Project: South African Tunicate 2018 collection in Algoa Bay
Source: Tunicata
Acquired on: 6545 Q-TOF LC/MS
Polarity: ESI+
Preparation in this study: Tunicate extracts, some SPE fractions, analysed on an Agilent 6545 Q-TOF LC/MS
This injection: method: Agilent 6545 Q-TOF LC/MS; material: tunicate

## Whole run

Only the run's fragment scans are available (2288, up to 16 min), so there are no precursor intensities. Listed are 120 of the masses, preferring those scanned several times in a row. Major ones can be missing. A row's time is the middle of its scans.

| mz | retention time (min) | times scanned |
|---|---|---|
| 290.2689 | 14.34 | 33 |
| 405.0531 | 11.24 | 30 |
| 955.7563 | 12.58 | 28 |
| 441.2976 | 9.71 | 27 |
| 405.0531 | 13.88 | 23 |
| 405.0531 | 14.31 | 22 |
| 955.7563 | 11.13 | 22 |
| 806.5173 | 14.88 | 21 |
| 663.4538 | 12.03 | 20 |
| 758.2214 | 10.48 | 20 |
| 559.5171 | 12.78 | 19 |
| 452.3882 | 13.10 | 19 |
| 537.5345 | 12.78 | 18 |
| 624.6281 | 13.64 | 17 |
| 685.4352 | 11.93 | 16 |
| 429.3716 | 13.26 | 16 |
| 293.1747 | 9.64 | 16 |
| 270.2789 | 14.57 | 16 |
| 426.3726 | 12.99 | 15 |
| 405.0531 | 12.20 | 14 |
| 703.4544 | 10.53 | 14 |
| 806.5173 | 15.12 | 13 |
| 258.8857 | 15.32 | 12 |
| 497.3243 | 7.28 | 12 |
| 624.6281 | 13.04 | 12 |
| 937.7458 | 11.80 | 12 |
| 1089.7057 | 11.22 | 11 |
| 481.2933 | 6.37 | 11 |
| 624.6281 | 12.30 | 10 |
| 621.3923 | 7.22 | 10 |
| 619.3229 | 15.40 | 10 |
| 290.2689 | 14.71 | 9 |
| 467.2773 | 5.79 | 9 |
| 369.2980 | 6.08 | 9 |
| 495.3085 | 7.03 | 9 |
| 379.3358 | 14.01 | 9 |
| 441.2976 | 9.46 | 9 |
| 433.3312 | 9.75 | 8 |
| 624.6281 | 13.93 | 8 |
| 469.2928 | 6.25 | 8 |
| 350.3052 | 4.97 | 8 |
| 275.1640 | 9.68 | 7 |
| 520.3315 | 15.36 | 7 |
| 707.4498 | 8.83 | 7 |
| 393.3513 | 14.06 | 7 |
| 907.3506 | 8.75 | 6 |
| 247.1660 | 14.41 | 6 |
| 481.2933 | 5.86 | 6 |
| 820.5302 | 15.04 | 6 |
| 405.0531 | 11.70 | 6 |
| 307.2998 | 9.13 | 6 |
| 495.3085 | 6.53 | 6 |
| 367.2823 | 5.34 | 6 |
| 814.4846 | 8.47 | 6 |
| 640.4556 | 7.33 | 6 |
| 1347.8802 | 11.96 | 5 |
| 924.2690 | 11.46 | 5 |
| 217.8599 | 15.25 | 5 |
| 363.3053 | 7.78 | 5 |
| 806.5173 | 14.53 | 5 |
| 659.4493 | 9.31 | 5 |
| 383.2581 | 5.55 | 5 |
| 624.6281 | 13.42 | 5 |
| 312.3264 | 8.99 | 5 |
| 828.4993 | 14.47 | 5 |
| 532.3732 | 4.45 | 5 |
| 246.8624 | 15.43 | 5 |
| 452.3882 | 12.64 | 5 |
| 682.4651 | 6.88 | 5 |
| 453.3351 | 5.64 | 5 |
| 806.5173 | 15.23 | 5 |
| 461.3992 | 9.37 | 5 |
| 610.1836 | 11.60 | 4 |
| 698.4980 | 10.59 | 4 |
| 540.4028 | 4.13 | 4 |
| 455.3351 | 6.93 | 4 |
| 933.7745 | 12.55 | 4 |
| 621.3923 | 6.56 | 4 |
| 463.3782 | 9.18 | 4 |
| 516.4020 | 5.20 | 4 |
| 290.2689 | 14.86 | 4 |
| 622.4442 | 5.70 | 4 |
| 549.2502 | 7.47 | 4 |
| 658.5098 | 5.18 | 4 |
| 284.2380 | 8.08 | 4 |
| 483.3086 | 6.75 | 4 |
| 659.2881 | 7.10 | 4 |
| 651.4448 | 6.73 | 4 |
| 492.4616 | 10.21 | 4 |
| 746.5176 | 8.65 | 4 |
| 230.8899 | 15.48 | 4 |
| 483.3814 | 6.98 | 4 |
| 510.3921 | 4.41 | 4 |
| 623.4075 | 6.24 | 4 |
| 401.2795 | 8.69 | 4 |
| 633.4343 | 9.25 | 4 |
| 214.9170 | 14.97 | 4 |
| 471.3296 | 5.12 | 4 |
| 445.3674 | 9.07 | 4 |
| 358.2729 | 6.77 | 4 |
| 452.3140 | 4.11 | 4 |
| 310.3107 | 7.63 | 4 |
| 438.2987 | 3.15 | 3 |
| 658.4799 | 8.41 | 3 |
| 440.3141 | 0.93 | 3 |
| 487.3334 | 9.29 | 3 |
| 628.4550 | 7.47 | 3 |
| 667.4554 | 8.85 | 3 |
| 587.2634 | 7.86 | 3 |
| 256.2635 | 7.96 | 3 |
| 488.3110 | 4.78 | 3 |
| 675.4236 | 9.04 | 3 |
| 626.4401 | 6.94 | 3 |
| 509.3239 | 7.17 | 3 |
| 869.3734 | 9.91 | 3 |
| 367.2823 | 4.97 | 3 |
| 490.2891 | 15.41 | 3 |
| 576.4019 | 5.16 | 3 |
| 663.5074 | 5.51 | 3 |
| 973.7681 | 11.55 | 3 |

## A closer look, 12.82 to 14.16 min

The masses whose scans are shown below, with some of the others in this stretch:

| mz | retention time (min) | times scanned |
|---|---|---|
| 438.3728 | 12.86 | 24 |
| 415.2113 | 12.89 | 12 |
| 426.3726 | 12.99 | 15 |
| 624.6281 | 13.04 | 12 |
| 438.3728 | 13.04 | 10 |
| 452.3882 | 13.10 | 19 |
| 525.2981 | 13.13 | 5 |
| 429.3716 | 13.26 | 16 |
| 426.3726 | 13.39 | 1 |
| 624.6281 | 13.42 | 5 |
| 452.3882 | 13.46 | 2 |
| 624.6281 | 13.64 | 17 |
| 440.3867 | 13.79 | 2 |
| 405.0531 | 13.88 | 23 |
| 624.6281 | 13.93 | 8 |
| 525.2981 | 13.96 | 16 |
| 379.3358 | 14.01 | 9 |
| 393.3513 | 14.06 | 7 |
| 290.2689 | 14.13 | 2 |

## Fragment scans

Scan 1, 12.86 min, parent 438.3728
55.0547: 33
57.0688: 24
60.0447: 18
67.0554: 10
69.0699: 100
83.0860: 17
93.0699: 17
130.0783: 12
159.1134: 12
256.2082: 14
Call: Ion formula probably C30H48NO+.
Peak formulas, by exact mass: m/z 55.0547 C4H7+ | m/z 60.0447 C2H6NO+ | m/z 69.0699 C5H9+ | m/z 83.0860 C6H11+ | m/z 93.0699 C7H9+ | m/z 130.0783 C10H10+•

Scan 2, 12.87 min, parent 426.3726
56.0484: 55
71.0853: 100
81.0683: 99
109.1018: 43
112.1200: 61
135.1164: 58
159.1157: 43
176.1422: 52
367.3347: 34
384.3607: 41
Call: Ion formula probably C29H48NO+. A better scan would help confirm this.

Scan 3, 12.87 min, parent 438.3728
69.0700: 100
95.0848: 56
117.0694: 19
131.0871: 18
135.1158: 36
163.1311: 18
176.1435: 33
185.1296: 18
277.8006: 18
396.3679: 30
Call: Ion formula probably C30H48NO+.
Peak formulas, by exact mass: m/z 69.0700 C5H9+ | m/z 95.0848 C7H11+ | m/z 117.0694 C9H9+ | m/z 135.1158 C10H15+ | m/z 176.1435 C12H18N+

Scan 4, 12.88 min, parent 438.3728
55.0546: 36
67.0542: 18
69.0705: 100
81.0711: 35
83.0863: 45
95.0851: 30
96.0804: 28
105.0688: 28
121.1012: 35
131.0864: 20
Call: Ion formula probably C30H48NO+.
Peak formulas, by exact mass: m/z 55.0546 C4H7+ | m/z 67.0542 C5H7+ | m/z 69.0705 C5H9+ | m/z 83.0863 C6H11+ | m/z 95.0851 C7H11+ | m/z 96.0804 C6H10N+ | m/z 105.0688 C8H9+ | m/z 121.1012 C9H13+ | m/z 131.0864 C10H11+

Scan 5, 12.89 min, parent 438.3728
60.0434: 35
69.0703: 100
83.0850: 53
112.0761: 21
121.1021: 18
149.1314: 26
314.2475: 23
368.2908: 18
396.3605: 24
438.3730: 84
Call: Ion formula probably C30H48NO+. A better scan would help confirm this.
Peak formulas, by exact mass: m/z 60.0434 C2H6NO+ | m/z 69.0703 C5H9+ | m/z 83.0850 C6H11+ | m/z 112.0761 C6H10NO+ | m/z 121.1021 C9H13+ | m/z 149.1314 C11H17+ | m/z 314.2475 C21H32NO+ | m/z 396.3605 C28H46N+ loss of C2H2O | m/z 438.3730 C30H48NO+ (precursor)

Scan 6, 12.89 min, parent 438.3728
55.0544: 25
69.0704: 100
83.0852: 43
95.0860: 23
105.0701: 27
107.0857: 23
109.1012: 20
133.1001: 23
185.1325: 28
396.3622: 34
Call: Ion formula probably C30H48NO+. A better scan would help confirm this.
Peak formulas, by exact mass: m/z 55.0544 C4H7+ | m/z 69.0704 C5H9+ | m/z 83.0852 C6H11+ | m/z 95.0860 C7H11+ | m/z 105.0701 C8H9+ | m/z 107.0857 C8H11+ | m/z 109.1012 C8H13+ | m/z 185.1325 C14H17+ | m/z 396.3622 C28H46N+ loss of C2H2O

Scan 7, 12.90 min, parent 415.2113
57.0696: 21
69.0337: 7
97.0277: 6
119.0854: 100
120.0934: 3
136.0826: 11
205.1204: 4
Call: Ion formula probably C24H31O6+.
Candidates for C24H30O6 [M+H]+, with the chance of each: Austinoneol, C=C1C2(C)CC3=C(C)C4(C=CC(=O)OC4(C)C)CCC3(C)C1(C(=O)OC)C(=O)C2O: 0.23 | none of these: 0.77
Peak formulas, by exact mass: m/z 57.0696 C4H9+ | m/z 69.0337 C4H5O+ | m/z 97.0277 C5H5O2+ | m/z 119.0854 C9H11+

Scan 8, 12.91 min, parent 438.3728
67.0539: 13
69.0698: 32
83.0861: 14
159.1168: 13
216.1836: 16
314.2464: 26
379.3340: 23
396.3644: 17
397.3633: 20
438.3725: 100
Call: Ion formula probably C30H48NO+.
Peak formulas, by exact mass: m/z 67.0539 C5H7+ | m/z 69.0698 C5H9+ | m/z 83.0861 C6H11+ | m/z 159.1168 C12H15+ | m/z 314.2464 C21H32NO+ | m/z 379.3340 C28H43+ loss of C2H5NO | m/z 396.3644 C28H46N+ loss of C2H2O | m/z 438.3725 C30H48NO+ (precursor)

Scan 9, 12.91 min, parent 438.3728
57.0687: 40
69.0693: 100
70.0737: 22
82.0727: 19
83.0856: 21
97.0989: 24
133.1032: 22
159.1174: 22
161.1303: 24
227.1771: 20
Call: Ion formula probably C30H48NO+. A better scan would help confirm this.

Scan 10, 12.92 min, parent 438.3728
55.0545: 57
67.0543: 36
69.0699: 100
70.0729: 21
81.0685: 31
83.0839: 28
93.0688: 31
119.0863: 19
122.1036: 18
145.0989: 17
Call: Ion formula probably C30H48NO+. A better scan would help confirm this.
Peak formulas, by exact mass: m/z 55.0545 C4H7+ | m/z 67.0543 C5H7+ | m/z 69.0699 C5H9+ | m/z 119.0863 C9H11+

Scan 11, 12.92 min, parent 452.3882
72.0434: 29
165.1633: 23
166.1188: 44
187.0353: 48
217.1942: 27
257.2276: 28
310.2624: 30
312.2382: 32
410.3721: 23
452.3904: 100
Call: Small ions: 165.1633 C12H21+. No formula scored well. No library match.

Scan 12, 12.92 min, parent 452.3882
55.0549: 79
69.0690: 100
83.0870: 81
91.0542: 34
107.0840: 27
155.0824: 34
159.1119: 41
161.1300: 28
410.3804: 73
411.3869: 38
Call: Ion formula probably C31H50NO+.

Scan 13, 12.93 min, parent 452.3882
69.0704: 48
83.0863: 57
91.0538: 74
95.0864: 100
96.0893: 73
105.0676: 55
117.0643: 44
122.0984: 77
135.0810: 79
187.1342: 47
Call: Small ions: 135.0810 C9H11O+, 91.0538 C7H7+, 83.0863 C6H11+, 69.0704 C5H9+. No formula scored well. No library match.

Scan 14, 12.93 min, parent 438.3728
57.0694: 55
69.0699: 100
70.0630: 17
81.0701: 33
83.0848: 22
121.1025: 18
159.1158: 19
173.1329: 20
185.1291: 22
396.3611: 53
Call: Ion formula probably C30H48NO+. A better scan would help confirm this.
Peak formulas, by exact mass: m/z 57.0694 C4H9+ | m/z 69.0699 C5H9+ | m/z 81.0701 C6H9+ | m/z 83.0848 C6H11+ | m/z 159.1158 C12H15+ | m/z 173.1329 C13H17+ | m/z 396.3611 C28H46N+ loss of C2H2O

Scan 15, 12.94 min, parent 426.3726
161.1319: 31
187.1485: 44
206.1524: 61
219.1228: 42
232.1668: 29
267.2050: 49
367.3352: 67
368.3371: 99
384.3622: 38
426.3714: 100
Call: Ion formula probably C29H48NO+. A better scan would help confirm this.

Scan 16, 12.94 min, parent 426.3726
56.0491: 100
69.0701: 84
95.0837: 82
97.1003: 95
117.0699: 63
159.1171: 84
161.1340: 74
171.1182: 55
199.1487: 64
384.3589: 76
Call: Ion formula probably C29H48NO+.

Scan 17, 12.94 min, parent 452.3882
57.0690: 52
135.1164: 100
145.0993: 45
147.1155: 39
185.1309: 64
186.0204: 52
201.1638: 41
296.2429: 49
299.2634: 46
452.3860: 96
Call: Small ions: 135.1164 C10H15+, 57.0690 C4H9+. No formula scored well. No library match.

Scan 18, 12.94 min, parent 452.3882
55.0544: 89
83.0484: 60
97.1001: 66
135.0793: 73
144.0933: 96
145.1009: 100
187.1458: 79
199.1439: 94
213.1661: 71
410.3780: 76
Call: Neutral losses: C2H2O to 410.3780. Small ions: 145.1009 C11H13+, 55.0544 C4H7+. No formula scored well. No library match.

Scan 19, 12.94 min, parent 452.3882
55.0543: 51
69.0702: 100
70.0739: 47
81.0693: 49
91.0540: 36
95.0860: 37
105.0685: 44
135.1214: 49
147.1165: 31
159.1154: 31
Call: Ion formula probably C31H50NO+.
Peak formulas, by exact mass: m/z 55.0543 C4H7+ | m/z 69.0702 C5H9+ | m/z 81.0693 C6H9+ | m/z 91.0540 C7H7+ | m/z 95.0860 C7H11+ | m/z 147.1165 C11H15+

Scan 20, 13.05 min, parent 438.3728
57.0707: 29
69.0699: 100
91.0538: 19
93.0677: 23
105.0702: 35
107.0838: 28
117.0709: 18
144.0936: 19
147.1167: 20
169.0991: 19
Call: Ion formula probably C30H48NO+. A better scan would help confirm this.
Peak formulas, by exact mass: m/z 57.0707 C4H9+ | m/z 69.0699 C5H9+ | m/z 91.0538 C7H7+ | m/z 105.0702 C8H9+ | m/z 144.0936 C11H12+• | m/z 147.1167 C11H15+

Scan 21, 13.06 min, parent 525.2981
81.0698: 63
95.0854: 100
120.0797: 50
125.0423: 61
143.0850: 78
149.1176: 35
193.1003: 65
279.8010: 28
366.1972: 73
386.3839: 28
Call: Small ions: 149.1176 C7H17O3+, 143.0850 C11H11+, 95.0854 C7H11+, 81.0698 C6H9+. No formula scored well. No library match.

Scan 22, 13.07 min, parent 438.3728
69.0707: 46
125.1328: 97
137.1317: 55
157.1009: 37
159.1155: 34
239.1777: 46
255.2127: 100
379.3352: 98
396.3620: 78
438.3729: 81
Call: Ion formula probably C30H48NO+. A better scan would help confirm this.
Peak formulas, by exact mass: m/z 69.0707 C5H9+ | m/z 125.1328 C9H17+ | m/z 137.1317 C10H17+ | m/z 157.1009 C12H13+ | m/z 379.3352 C28H43+ loss of C2H5NO | m/z 396.3620 C28H46N+ loss of C2H2O | m/z 438.3729 C30H48NO+ (precursor)

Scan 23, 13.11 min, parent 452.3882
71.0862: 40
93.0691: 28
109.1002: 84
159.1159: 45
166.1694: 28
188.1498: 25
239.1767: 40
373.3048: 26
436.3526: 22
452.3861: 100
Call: Small ions: 159.1159 C12H15+, 109.1002 C8H13+, 93.0691 C7H9+, 71.0862 C5H11+. Candidate ion formulas, none certain: C31H50NO+, score 0.35. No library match.

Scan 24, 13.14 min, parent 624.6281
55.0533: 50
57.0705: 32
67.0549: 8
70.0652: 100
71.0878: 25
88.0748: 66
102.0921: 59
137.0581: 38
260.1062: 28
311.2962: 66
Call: The ion is C40H82NO3+. Class: Fatty Acyls.
Candidates for C40H81NO3 [M+H]+, with the chance of each: 2-[2-hydroxyethyl(octadecyl)amino]ethyl octadecanoate, CCCCCCCCCCCCCCCCCCN(CCO)CCOC(=O)CCCCCCCCCCCCCCCCC: 0.48 | none of these: 0.52
Peak formulas, by exact mass: m/z 55.0533 C4H7+ | m/z 57.0705 C4H9+ | m/z 67.0549 C5H7+ | m/z 70.0652 C4H8N+ | m/z 88.0748 C4H10NO+ | m/z 102.0921 C5H12NO+

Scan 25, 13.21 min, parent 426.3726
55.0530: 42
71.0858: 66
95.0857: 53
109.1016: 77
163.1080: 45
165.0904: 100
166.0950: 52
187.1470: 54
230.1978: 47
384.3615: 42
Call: Ion formula probably C29H48NO+. A better scan would help confirm this.

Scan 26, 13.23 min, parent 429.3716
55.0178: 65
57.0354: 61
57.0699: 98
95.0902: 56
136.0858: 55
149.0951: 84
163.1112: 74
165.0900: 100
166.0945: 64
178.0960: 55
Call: The ion is C29H49O2+.
Peak formulas, by exact mass: m/z 55.0178 C3H3O+ | m/z 57.0699 C4H9+ | m/z 149.0951 C10H13O+ | m/z 163.1112 C11H15O+ | m/z 165.0900 C10H13O2+

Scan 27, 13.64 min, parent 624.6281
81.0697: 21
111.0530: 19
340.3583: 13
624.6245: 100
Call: The ion is C40H82NO3+.
Peak formulas, by exact mass: m/z 81.0697 C6H9+ | m/z 340.3583 C22H46NO+ | m/z 624.6245 C40H82NO3+ (precursor)

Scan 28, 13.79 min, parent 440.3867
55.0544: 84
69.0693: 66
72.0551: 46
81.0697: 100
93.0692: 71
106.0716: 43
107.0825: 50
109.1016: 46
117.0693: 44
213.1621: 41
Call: Small ions: 117.0693 C9H9+, 109.1016 C8H13+, 93.0692 C7H9+, 81.0697 C6H9+, 72.0551 C2H6N3+, 69.0693 C5H9+, 55.0544 C4H7+. Candidate ion formulas, none certain: C30H50NO+, score 0.20. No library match.

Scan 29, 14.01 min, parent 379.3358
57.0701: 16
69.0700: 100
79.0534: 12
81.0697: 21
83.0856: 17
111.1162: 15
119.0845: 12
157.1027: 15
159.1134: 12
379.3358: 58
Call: The ion is C28H43+. Class: Steroids and steroid derivatives.
Candidates, with the chance of each: Ergosterol, CC(C)C(C)C=CC(C)C1CCC2C3=CC=C4CC(O)CCC4(C)C3CCC21C as [M+H-H2O]+: 0.09 | CC(C)C(C)C(O)CC(C)C1CCC2C3=CC=C4CC(O)CCC4(C)C3CCC21C as [M+H-2H2O]+: 0.08 | ergosta-5,7,24(28)-trien-3beta-ol, C=C(CCC(C)C1CCC2C3=CC=C4CC(O)CCC4(C)C3CCC21C)C(C)C as [M+H-H2O]+: 0.03 | none of these: 0.80
Peak formulas, by exact mass: m/z 57.0701 C4H9+ | m/z 69.0700 C5H9+ | m/z 79.0534 C6H7+ | m/z 81.0697 C6H9+ | m/z 83.0856 C6H11+ | m/z 111.1162 C8H15+ | m/z 119.0845 C9H11+ | m/z 379.3358 C28H43+ (precursor)

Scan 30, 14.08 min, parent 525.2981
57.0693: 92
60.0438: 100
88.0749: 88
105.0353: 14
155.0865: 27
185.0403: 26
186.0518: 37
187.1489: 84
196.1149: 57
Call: Small ions: 88.0749 C4H10NO+, 60.0438 C2H6NO+, 57.0693 C4H9+. No formula scored well. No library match.

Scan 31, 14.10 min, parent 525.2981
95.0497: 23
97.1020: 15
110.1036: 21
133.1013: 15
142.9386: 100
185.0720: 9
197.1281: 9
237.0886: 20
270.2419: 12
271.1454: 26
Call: Small ions: 133.1013 C10H13+, 97.1020 C7H13+, 95.0497 C6H7O+. No formula scored well. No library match.

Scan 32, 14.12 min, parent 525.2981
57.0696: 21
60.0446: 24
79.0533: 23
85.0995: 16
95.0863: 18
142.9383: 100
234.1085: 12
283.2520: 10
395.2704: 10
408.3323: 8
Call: Small ions: 95.0863 C7H11+, 79.0533 C6H7+, 60.0446 C2H6NO+, 57.0696 C4H9+. No formula scored well. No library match.

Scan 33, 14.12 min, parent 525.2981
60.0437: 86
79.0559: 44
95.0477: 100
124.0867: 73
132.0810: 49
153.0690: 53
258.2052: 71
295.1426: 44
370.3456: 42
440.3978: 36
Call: Small ions: 132.0810 C9H10N+, 124.0867 C6H10N3+, 60.0437 C2H6NO+. No formula scored well. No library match.

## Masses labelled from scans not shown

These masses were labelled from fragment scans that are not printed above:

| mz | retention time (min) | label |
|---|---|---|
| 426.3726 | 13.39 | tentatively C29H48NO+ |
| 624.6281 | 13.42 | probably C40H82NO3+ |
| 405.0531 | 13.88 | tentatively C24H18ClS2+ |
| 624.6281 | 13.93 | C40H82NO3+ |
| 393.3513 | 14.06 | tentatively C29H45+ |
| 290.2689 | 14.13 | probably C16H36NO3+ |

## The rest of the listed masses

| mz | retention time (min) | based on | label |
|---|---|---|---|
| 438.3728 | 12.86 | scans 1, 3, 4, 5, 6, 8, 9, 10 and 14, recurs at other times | tentatively C30H48NO+ (perhaps background, or a peak's tail) |
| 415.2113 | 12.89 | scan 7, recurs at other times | tentatively C24H31O6+ (perhaps background, or a peak's tail) |
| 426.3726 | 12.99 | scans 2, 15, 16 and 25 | tentatively C29H48NO+ |
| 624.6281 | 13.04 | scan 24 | C40H82NO3+ |
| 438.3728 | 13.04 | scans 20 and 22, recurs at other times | tentatively C30H48NO+ (perhaps background, or a peak's tail) |
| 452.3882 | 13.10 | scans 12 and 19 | tentatively C31H50NO+ |
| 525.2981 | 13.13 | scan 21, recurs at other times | not assigned (perhaps background, or a peak's tail) |
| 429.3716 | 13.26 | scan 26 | C29H49O2+ |
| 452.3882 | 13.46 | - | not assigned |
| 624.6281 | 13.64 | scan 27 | C40H82NO3+ |
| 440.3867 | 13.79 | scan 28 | not assigned |
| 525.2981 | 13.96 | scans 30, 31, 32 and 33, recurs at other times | not assigned (perhaps background, or a peak's tail) |
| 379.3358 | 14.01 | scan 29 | C28H43+ |